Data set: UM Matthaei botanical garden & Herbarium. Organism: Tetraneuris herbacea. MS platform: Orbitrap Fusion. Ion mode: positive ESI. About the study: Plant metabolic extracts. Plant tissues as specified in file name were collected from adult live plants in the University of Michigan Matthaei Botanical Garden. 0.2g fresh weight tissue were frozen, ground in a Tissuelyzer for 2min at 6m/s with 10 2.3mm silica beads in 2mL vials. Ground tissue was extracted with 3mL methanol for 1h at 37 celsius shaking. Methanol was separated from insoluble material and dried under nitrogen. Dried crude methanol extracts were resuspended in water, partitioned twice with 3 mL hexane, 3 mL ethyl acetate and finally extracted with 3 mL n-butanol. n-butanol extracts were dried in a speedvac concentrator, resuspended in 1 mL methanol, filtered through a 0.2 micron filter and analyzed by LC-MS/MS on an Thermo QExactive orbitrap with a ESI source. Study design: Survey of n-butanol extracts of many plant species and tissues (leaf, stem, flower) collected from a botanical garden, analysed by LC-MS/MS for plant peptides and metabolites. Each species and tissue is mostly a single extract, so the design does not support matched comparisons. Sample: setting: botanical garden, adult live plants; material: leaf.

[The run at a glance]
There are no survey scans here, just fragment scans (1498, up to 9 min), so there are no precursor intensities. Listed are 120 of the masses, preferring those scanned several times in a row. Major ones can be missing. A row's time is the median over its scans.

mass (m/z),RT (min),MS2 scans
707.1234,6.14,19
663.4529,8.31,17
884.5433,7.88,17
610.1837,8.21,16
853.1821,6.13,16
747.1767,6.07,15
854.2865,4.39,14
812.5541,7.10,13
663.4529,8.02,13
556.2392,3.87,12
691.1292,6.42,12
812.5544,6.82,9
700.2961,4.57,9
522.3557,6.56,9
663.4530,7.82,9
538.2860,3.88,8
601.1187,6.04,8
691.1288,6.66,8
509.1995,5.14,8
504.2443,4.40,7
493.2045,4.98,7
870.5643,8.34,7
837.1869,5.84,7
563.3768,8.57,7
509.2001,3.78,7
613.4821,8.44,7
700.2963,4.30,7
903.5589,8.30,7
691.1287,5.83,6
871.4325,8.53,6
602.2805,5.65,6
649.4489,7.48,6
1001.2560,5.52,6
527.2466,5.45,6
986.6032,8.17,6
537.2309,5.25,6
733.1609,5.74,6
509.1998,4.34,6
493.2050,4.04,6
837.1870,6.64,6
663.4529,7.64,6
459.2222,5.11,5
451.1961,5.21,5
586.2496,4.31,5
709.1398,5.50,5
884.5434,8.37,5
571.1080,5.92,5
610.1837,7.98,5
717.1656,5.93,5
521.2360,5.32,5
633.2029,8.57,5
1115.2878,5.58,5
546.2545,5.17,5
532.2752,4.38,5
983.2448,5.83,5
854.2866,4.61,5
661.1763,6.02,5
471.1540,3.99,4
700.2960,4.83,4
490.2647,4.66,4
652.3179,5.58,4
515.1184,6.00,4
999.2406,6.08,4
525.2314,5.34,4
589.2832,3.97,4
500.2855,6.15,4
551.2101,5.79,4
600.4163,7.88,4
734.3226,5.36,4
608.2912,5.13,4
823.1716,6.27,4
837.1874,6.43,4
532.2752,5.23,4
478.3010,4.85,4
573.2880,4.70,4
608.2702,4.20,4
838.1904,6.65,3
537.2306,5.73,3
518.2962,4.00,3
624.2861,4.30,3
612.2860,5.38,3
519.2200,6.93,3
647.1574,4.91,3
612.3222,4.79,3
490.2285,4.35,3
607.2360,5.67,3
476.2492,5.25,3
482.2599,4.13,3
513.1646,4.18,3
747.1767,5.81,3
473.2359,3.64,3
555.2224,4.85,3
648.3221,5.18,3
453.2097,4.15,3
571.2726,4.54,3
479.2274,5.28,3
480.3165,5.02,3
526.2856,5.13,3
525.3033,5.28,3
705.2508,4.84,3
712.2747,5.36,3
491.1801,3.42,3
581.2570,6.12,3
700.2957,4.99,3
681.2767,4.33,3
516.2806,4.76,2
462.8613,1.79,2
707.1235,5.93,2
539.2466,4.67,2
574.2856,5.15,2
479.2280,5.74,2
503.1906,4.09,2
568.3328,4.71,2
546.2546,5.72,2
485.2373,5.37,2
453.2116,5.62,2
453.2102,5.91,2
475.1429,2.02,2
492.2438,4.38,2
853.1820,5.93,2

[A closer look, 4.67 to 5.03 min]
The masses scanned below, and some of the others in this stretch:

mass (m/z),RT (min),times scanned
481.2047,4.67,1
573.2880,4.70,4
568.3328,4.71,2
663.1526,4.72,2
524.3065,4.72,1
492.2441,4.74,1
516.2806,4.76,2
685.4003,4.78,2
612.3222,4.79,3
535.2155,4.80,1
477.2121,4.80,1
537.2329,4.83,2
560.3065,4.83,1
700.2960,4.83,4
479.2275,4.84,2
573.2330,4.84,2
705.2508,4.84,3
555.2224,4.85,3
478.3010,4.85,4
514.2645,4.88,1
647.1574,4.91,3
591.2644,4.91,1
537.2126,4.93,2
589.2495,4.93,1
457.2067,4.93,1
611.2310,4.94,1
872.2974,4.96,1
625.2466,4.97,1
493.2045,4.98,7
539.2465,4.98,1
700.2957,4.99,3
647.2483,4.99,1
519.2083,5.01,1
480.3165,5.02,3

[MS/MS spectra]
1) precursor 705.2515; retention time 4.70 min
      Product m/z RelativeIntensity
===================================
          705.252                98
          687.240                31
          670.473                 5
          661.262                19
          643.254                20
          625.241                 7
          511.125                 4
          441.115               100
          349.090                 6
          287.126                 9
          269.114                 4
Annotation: Likely formula C36H42O13 ([M+Na]+, ion C36H42NaO13+).
Peaks: 705.252 C36H42NaO13+ (precursor) | 687.240 C36H40NaO12+ (loss of H2O) | 661.262 C35H42NaO11+ (loss of CO2) | 643.254 C35H40NaO10+ (loss of CH2O3) | 625.241 C35H38NaO9+ (loss of CH4O4) | 441.115 C21H22NaO9+ | 349.090 C15H18NaO8+ | 287.126 C15H20NaO4+ | 269.114 C15H18NaO3+

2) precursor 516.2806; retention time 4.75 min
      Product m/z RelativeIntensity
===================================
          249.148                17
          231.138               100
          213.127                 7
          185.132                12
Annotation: Likely formula C25H38O10 ([M+NH4]+, ion C25H42NO10+).
Peaks: 249.148 C15H21O3+ | 231.138 C15H19O2+ | 213.127 C15H17O+ | 185.132 C14H17+

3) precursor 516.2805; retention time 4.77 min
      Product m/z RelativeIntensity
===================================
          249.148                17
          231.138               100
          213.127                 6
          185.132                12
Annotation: Likely formula C25H38O10 ([M+NH4]+, ion C25H42NO10+).
Peaks: 249.148 C15H21O3+ | 231.138 C15H19O2+ | 213.127 C15H17O+ | 185.132 C14H17+

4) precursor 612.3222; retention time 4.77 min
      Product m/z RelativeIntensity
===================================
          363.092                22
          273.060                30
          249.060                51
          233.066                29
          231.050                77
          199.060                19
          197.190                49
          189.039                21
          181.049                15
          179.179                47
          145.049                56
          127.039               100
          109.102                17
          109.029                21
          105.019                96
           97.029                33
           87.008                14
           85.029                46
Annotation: Likely formula C27H46O14 ([M+NH4]+, ion C27H50NO14+).
Peaks: 273.060 C11H13O8+ | 249.060 C9H13O8+ | 233.066 C9H13O7+ | 231.050 C9H11O7+ | 199.060 C9H11O5+ | 197.190 C13H25O+ | 189.039 C7H9O6+ | 181.049 C9H9O4+ | 179.179 C13H23+ | 145.049 C6H9O4+ | 127.039 C6H7O3+ | 109.102 C8H13+ | 109.029 C6H5O2+ | 105.019 C3H5O4+ | 97.029 C5H5O2+ | 87.008 C3H3O3+ | 85.029 C4H5O2+

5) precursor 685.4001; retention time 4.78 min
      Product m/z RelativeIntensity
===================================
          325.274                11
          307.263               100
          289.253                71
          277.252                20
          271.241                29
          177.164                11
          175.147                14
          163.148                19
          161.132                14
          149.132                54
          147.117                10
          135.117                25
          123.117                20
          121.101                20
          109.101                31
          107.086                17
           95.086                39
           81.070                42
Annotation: Ion formula probably C32H61O15+.
Peaks: 325.274 C20H37O3+ | 307.263 C20H35O2+ | 289.253 C20H33O+ | 277.252 C19H33O+ | 271.241 C20H31+ | 177.164 C13H21+ | 175.147 C13H19+ | 163.148 C12H19+ | 161.132 C12H17+ | 149.132 C11H17+ | 147.117 C11H15+ | 135.117 C10H15+ | 123.117 C9H15+ | 121.101 C9H13+ | 109.101 C8H13+ | 107.086 C8H11+ | 95.086 C7H11+ | 81.070 C6H9+

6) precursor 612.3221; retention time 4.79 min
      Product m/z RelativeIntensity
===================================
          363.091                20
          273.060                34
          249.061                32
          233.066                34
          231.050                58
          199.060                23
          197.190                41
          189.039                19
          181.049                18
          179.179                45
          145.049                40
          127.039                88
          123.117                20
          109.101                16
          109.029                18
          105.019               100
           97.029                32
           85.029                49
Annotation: Likely formula C27H46O14 ([M+NH4]+, ion C27H50NO14+).
Peaks: 273.060 C11H13O8+ | 249.061 C9H13O8+ | 233.066 C9H13O7+ | 231.050 C9H11O7+ | 199.060 C9H11O5+ | 197.190 C13H25O+ | 189.039 C7H9O6+ | 181.049 C9H9O4+ | 179.179 C13H23+ | 145.049 C6H9O4+ | 127.039 C6H7O3+ | 123.117 C9H15+ | 109.101 C8H13+ | 109.029 C6H5O2+ | 105.019 C3H5O4+ | 97.029 C5H5O2+ | 85.029 C4H5O2+

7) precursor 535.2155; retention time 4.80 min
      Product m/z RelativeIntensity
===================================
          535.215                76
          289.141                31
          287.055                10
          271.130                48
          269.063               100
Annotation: Likely formula C25H36O11 ([M+Na]+, ion C25H36NaO11+). Likely class: Prenol lipids.
Peaks: 535.215 C25H36NaO11+ (precursor) | 289.141 C15H22NaO4+ | 287.055 C15H11O6+ | 271.130 C15H20NaO3+ | 269.063 C10H14NaO7+

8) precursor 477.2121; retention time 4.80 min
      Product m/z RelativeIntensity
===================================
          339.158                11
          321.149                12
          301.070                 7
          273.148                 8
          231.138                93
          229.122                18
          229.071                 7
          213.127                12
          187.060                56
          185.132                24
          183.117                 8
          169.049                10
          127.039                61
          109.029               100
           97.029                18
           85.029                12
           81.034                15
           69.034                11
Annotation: Likely formula C25H32O9 ([M+H]+, ion C25H33O9+). Likely class: Prenol lipids.
Peaks: 339.158 C21H23O4+ (loss of C4H10O5) | 301.070 C16H13O6+ (loss of C9H20O3) | 273.148 C17H21O3+ | 231.138 C15H19O2+ | 229.122 C15H17O2+ | 229.071 C10H13O6+ | 213.127 C15H17O+ | 187.060 C8H11O5+ | 185.132 C14H17+ | 183.117 C14H15+ | 169.049 C8H9O4+ | 127.039 C6H7O3+ | 109.029 C6H5O2+ | 97.029 C5H5O2+ | 85.029 C4H5O2+ | 81.034 C5H5O+ | 69.034 C4H5O+

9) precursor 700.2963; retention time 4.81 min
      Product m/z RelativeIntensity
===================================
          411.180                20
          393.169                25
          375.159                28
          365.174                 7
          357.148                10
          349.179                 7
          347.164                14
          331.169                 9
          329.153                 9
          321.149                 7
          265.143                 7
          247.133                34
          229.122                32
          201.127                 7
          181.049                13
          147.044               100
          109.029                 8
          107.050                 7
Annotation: Comes out with scan 1, and together they fit one molecule, C36H42O13, as [M+Na]+ there and [M+NH4]+ here. The ion is then C36H46NO13+.
Peaks: 411.180 C24H27O6+ | 393.169 C24H25O5+ | 375.159 C24H23O4+ | 365.174 C23H25O4+ | 357.148 C24H21O3+ | 349.179 C23H25O3+ | 347.164 C23H23O3+ | 331.169 C23H23O2+ | 329.153 C23H21O2+ | 321.149 C21H21O3+ | 265.143 C15H21O4+ | 247.133 C15H19O3+ | 229.122 C15H17O2+ | 201.127 C14H17O+ | 181.049 C9H9O4+ | 147.044 C9H7O2+ | 109.029 C6H5O2+ | 107.050 C7H7O+

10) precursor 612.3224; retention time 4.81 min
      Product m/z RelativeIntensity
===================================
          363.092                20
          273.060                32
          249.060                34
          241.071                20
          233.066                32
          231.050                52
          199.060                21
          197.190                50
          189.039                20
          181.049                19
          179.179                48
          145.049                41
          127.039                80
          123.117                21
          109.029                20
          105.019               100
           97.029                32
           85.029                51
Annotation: Likely formula C27H46O14 ([M+NH4]+, ion C27H50NO14+).
Peaks: 273.060 C11H13O8+ | 249.060 C9H13O8+ | 241.071 C11H13O6+ | 233.066 C9H13O7+ | 231.050 C9H11O7+ | 199.060 C9H11O5+ | 197.190 C13H25O+ | 189.039 C7H9O6+ | 181.049 C9H9O4+ | 179.179 C13H23+ | 145.049 C6H9O4+ | 127.039 C6H7O3+ | 123.117 C9H15+ | 109.029 C6H5O2+ | 105.019 C3H5O4+ | 97.029 C5H5O2+ | 85.029 C4H5O2+

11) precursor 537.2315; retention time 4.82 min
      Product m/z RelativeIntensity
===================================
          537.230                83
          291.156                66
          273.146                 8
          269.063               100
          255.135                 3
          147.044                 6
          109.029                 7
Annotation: Likely formula C25H38O11 ([M+Na]+, ion C25H38NaO11+).
Peaks: 537.230 C25H38NaO11+ (precursor) | 291.156 C15H24NaO4+ | 273.146 C15H22NaO3+ | 269.063 C10H14NaO7+ | 147.044 C9H7O2+ | 109.029 C6H5O2+

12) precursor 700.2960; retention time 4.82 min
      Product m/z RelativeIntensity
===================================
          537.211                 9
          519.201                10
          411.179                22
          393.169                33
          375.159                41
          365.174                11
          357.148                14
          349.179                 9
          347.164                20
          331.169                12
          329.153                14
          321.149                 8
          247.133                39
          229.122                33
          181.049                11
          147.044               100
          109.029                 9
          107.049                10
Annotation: Appears at about the same time as scan 1, and together they fit one molecule, C36H42O13, as [M+Na]+ there and [M+NH4]+ here. That would make the ion C36H46NO13+.
Peaks: 537.211 C30H33O9+ (loss of C6H13NO4) | 519.201 C30H31O8+ (loss of C6H15NO5) | 411.179 C24H27O6+ | 393.169 C24H25O5+ | 375.159 C24H23O4+ | 365.174 C23H25O4+ | 357.148 C24H21O3+ | 349.179 C23H25O3+ | 347.164 C23H23O3+ | 331.169 C23H23O2+ | 329.153 C23H21O2+ | 321.149 C21H21O3+ | 247.133 C15H19O3+ | 229.122 C15H17O2+ | 181.049 C9H9O4+ | 147.044 C9H7O2+ | 109.029 C6H5O2+ | 107.049 C7H7O+

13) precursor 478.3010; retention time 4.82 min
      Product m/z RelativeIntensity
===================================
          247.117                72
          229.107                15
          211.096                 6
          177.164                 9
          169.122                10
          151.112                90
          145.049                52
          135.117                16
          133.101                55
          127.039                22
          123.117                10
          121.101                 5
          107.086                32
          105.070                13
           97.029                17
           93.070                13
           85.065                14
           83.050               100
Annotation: Likely formula C23H40O9 ([M+NH4]+, ion C23H44NO9+).
Peaks: 247.117 C11H19O6+ | 229.107 C11H17O5+ | 211.096 C11H15O4+ | 177.164 C13H21+ | 169.122 C10H17O2+ | 151.112 C10H15O+ | 145.049 C6H9O4+ | 135.117 C10H15+ | 133.101 C10H13+ | 127.039 C6H7O3+ | 123.117 C9H15+ | 121.101 C9H13+ | 107.086 C8H11+ | 105.070 C8H9+ | 97.029 C5H5O2+ | 93.070 C7H9+ | 85.065 C5H9O+ | 83.050 C5H7O+

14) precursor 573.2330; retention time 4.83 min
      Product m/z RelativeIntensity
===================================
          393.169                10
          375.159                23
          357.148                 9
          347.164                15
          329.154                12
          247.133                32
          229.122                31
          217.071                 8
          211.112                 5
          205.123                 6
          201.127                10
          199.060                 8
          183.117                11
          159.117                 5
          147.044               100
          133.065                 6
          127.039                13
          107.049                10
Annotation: Composition C30H37O11+; not identified further.
Peaks: 393.169 C24H25O5+ (loss of C6H12O6) | 375.159 C24H23O4+ (loss of C6H14O7) | 347.164 C23H23O3+ | 329.154 C23H21O2+ | 247.133 C15H19O3+ | 229.122 C15H17O2+ | 217.071 C9H13O6+ | 211.112 C15H15O+ | 205.123 C13H17O2+ | 201.127 C14H17O+ | 199.060 C9H11O5+ | 183.117 C14H15+ | 159.117 C12H15+ | 147.044 C9H7O2+ | 133.065 C9H9O+ | 127.039 C6H7O3+ | 107.049 C7H7O+

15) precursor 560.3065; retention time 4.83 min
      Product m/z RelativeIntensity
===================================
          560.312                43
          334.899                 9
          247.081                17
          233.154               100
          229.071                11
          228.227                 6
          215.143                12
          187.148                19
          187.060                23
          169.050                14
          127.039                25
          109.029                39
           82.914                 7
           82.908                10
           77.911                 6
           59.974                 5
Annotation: Likely formula C27H42O11 ([M+NH4]+, ion C27H46NO11+). Likely class: Prenol lipids.
Peaks: 560.312 C27H46NO11+ (precursor) | 247.081 C10H15O7+ | 233.154 C15H21O2+ | 229.071 C10H13O6+ | 215.143 C15H19O+ | 187.148 C14H19+ | 187.060 C8H11O5+ | 169.050 C8H9O4+ | 127.039 C6H7O3+ | 109.029 C6H5O2+

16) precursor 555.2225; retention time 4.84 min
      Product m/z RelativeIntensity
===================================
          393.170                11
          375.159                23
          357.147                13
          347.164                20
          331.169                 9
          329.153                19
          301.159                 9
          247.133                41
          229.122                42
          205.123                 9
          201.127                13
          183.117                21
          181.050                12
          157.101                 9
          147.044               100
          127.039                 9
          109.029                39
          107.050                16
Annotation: Composition C30H35O10+; not identified further.
Peaks: 393.170 C24H25O5+ (loss of C6H10O5) | 375.159 C24H23O4+ (loss of C6H12O6) | 357.147 C24H21O3+ (loss of C6H14O7) | 347.164 C23H23O3+ | 331.169 C23H23O2+ | 329.153 C23H21O2+ | 301.159 C22H21O+ | 247.133 C15H19O3+ | 229.122 C15H17O2+ | 205.123 C13H17O2+ | 201.127 C14H17O+ | 183.117 C14H15+ | 181.050 C9H9O4+ | 157.101 C12H13+ | 147.044 C9H7O2+ | 127.039 C6H7O3+ | 109.029 C6H5O2+ | 107.050 C7H7O+

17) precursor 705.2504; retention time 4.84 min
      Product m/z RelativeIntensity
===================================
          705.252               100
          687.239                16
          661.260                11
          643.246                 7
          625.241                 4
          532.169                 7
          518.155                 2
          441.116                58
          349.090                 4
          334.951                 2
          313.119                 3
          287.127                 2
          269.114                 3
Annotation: Likely formula C36H42O13 ([M+Na]+, ion C36H42NaO13+).
Peaks: 705.252 C36H42NaO13+ (precursor) | 687.239 C36H40NaO12+ (loss of H2O) | 661.260 C35H42NaO11+ (loss of CO2) | 625.241 C35H38NaO9+ (loss of CH4O4) | 532.169 C28H29NaO9+• | 441.116 C21H22NaO9+ | 349.090 C15H18NaO8+ | 313.119 C20H18NaO2+ | 287.127 C15H20NaO4+ | 269.114 C15H18NaO3+

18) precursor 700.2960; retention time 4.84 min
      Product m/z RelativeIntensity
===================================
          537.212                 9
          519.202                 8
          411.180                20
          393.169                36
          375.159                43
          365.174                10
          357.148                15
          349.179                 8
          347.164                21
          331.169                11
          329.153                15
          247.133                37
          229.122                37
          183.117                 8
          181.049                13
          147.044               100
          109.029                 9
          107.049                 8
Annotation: Comes out with scan 1, and the two masses fit one molecule, C36H42O13, as [M+Na]+ there and [M+NH4]+ here. The ion is then C36H46NO13+.
Peaks: 537.212 C30H33O9+ (loss of C6H13NO4) | 519.202 C30H31O8+ (loss of C6H15NO5) | 411.180 C24H27O6+ | 393.169 C24H25O5+ | 375.159 C24H23O4+ | 365.174 C23H25O4+ | 357.148 C24H21O3+ | 349.179 C23H25O3+ | 347.164 C23H23O3+ | 331.169 C23H23O2+ | 329.153 C23H21O2+ | 247.133 C15H19O3+ | 229.122 C15H17O2+ | 183.117 C14H15+ | 181.049 C9H9O4+ | 147.044 C9H7O2+ | 109.029 C6H5O2+ | 107.049 C7H7O+

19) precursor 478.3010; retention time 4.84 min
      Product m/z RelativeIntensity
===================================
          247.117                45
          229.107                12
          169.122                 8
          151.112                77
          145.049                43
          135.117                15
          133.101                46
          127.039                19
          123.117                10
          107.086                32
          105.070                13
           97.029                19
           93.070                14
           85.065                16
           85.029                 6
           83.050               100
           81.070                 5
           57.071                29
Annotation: Likely formula C23H40O9 ([M+NH4]+, ion C23H44NO9+).
Peaks: 247.117 C11H19O6+ | 229.107 C11H17O5+ | 169.122 C10H17O2+ | 151.112 C10H15O+ | 145.049 C6H9O4+ | 135.117 C10H15+ | 133.101 C10H13+ | 127.039 C6H7O3+ | 123.117 C9H15+ | 107.086 C8H11+ | 105.070 C8H9+ | 97.029 C5H5O2+ | 93.070 C7H9+ | 85.065 C5H9O+ | 85.029 C4H5O2+ | 83.050 C5H7O+ | 81.070 C6H9+ | 57.071 C4H9+

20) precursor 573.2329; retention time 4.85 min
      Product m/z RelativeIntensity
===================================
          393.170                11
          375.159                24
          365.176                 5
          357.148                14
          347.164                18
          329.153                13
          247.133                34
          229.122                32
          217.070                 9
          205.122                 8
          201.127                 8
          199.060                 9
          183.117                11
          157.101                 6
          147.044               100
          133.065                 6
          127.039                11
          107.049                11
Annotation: Composition C30H37O11+; not identified further.
Peaks: 393.170 C24H25O5+ (loss of C6H12O6) | 375.159 C24H23O4+ (loss of C6H14O7) | 365.176 C23H25O4+ | 347.164 C23H23O3+ | 329.153 C23H21O2+ | 247.133 C15H19O3+ | 229.122 C15H17O2+ | 217.070 C9H13O6+ | 205.122 C13H17O2+ | 201.127 C14H17O+ | 199.060 C9H11O5+ | 183.117 C14H15+ | 157.101 C12H13+ | 147.044 C9H7O2+ | 133.065 C9H9O+ | 127.039 C6H7O3+ | 107.049 C7H7O+

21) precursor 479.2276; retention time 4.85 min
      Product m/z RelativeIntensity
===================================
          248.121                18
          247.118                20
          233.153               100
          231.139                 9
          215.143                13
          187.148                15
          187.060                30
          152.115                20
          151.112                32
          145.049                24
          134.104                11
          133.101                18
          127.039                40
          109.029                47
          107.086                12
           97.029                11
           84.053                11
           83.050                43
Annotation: Likely formula C25H34O9 ([M+H]+, ion C25H35O9+). Likely class: Prenol lipids.
Peaks: 248.121 C18H16O+• | 247.118 C11H19O6+ | 233.153 C15H21O2+ | 231.139 C15H19O2+ | 215.143 C15H19O+ | 187.148 C14H19+ | 187.060 C8H11O5+ | 151.112 C10H15O+ | 145.049 C6H9O4+ | 133.101 C10H13+ | 127.039 C6H7O3+ | 109.029 C6H5O2+ | 107.086 C8H11+ | 97.029 C5H5O2+ | 83.050 C5H7O+

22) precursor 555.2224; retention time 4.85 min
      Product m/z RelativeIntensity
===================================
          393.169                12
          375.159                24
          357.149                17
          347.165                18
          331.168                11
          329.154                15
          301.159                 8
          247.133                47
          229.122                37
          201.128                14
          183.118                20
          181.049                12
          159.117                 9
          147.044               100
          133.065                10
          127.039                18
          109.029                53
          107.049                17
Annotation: Composition C30H35O10+; not identified further.
Peaks: 393.169 C24H25O5+ (loss of C6H10O5) | 375.159 C24H23O4+ (loss of C6H12O6) | 357.149 C24H21O3+ (loss of C6H14O7) | 347.165 C23H23O3+ | 331.168 C23H23O2+ | 329.154 C23H21O2+ | 301.159 C22H21O+ | 247.133 C15H19O3+ | 229.122 C15H17O2+ | 201.128 C14H17O+ | 183.118 C14H15+ | 181.049 C9H9O4+ | 159.117 C12H15+ | 147.044 C9H7O2+ | 133.065 C9H9O+ | 127.039 C6H7O3+ | 109.029 C6H5O2+ | 107.049 C7H7O+

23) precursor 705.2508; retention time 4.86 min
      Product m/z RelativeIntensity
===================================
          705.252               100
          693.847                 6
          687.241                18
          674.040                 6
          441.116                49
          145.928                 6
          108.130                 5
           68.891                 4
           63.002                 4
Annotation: Likely formula C36H42O13 ([M+Na]+, ion C36H42NaO13+). This scan alone may not settle the call.
Peaks: 705.252 C36H42NaO13+ (precursor) | 687.241 C36H40NaO12+ (loss of H2O) | 441.116 C21H22NaO9+

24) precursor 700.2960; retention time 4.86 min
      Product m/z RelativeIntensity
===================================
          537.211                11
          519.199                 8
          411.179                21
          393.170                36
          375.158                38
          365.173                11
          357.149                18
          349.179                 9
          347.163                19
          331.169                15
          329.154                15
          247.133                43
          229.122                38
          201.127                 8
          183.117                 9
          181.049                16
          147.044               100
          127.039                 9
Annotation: Appears at about the same time as scan 1, and together they fit one molecule, C36H42O13, as [M+Na]+ there and [M+NH4]+ here. So this ion is probably C36H46NO13+.
Peaks: 537.211 C30H33O9+ (loss of C6H13NO4) | 411.179 C24H27O6+ | 393.170 C24H25O5+ | 375.158 C24H23O4+ | 365.173 C23H25O4+ | 357.149 C24H21O3+ | 349.179 C23H25O3+ | 347.163 C23H23O3+ | 331.169 C23H23O2+ | 329.154 C23H21O2+ | 247.133 C15H19O3+ | 229.122 C15H17O2+ | 201.127 C14H17O+ | 183.117 C14H15+ | 181.049 C9H9O4+ | 147.044 C9H7O2+ | 127.039 C6H7O3+

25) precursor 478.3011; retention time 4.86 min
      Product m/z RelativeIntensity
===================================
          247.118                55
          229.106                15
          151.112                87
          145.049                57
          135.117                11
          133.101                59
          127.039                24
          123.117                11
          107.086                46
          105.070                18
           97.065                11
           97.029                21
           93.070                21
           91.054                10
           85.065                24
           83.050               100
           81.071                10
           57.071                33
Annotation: Likely formula C23H40O9 ([M+NH4]+, ion C23H44NO9+).
Peaks: 247.118 C11H19O6+ | 229.106 C11H17O5+ | 151.112 C10H15O+ | 145.049 C6H9O4+ | 135.117 C10H15+ | 133.101 C10H13+ | 127.039 C6H7O3+ | 123.117 C9H15+ | 107.086 C8H11+ | 105.070 C8H9+ | 97.065 C6H9O+ | 97.029 C5H5O2+ | 93.070 C7H9+ | 91.054 C7H7+ | 85.065 C5H9O+ | 83.050 C5H7O+ | 81.071 C6H9+ | 57.071 C4H9+

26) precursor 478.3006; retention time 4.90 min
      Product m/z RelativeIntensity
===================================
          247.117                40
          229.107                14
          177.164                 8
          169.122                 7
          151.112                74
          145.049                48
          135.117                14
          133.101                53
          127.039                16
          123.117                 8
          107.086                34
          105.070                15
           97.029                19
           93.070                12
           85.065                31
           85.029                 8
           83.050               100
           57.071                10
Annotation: Likely formula C23H40O9 ([M+NH4]+, ion C23H44NO9+).
Peaks: 247.117 C11H19O6+ | 229.107 C11H17O5+ | 177.164 C13H21+ | 169.122 C10H17O2+ | 151.112 C10H15O+ | 145.049 C6H9O4+ | 135.117 C10H15+ | 133.101 C10H13+ | 127.039 C6H7O3+ | 123.117 C9H15+ | 107.086 C8H11+ | 105.070 C8H9+ | 97.029 C5H5O2+ | 93.070 C7H9+ | 85.065 C5H9O+ | 85.029 C4H5O2+ | 83.050 C5H7O+ | 57.071 C4H9+

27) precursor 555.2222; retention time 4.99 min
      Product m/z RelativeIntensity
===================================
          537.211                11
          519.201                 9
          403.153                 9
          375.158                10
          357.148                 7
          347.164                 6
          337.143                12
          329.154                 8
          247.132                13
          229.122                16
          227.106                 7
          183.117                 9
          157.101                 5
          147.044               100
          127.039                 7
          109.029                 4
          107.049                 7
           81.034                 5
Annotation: Composition C30H35O10+; not identified further.
Peaks: 537.211 C30H33O9+ (loss of H2O) | 519.201 C30H31O8+ (loss of 2 H2O) | 403.153 C25H23O5+ (loss of C5H12O5) | 375.158 C24H23O4+ (loss of C6H12O6) | 357.148 C24H21O3+ (loss of C6H14O7) | 347.164 C23H23O3+ | 337.143 C21H21O4+ | 329.154 C23H21O2+ | 247.132 C15H19O3+ | 229.122 C15H17O2+ | 227.106 C15H15O2+ | 183.117 C14H15+ | 157.101 C12H13+ | 147.044 C9H7O2+ | 127.039 C6H7O3+ | 109.029 C6H5O2+ | 107.049 C7H7O+ | 81.034 C5H5O+

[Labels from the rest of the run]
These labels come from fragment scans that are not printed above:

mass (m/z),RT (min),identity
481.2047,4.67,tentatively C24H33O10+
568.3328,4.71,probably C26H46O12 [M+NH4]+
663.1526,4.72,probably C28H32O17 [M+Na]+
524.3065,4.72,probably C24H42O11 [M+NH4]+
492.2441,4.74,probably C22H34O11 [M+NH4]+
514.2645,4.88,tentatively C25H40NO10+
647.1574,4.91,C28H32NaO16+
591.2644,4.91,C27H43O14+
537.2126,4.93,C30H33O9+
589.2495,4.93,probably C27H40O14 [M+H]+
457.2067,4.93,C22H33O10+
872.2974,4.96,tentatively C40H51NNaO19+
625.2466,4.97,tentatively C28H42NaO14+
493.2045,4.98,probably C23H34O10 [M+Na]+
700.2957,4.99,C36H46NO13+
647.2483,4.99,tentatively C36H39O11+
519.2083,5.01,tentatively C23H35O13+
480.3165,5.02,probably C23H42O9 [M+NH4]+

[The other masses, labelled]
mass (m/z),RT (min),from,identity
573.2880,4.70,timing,probably [M+Na]+ of the molecule that gives 568.3328 (C26H46O12)
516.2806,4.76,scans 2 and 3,probably C25H38O10 [M+NH4]+
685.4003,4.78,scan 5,tentatively C32H61O15+
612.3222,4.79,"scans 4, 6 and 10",probably C27H46O14 [M+NH4]+
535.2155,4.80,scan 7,probably C25H36O11 [M+Na]+
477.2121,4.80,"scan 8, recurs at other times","probably C25H32O9 [M+H]+ (perhaps background, or a peak's tail)"
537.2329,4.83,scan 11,probably C25H38O11 [M+Na]+
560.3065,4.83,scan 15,probably C27H42O11 [M+NH4]+
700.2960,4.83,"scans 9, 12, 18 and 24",probably C36H42O13 [M+NH4]+
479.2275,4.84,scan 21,probably C25H34O9 [M+H]+
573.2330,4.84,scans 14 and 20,C30H37O11+
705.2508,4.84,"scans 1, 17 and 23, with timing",probably [M+Na]+ of the molecule that gives 700.2960 (C36H42O13)
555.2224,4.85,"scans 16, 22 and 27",C30H35O10+
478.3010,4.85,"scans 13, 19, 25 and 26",probably C23H40O9 [M+NH4]+
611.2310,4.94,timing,probably [M+Na]+ of the molecule that gives 589.2495 (C27H40O14)
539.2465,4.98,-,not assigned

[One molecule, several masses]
- At 4.71 min, 2 masses probably come from one molecule, C26H46O12: 568.3328 [M+NH4]+ and 573.2880 [M+Na]+.
- At 4.83 min, 2 masses probably come from one molecule, C36H42O13: 700.2960 [M+NH4]+ and 705.2508 [M+Na]+.
- At 4.93 min, 2 masses probably come from one molecule, C27H40O14: 589.2495 [M+H]+ and 611.2310 [M+Na]+.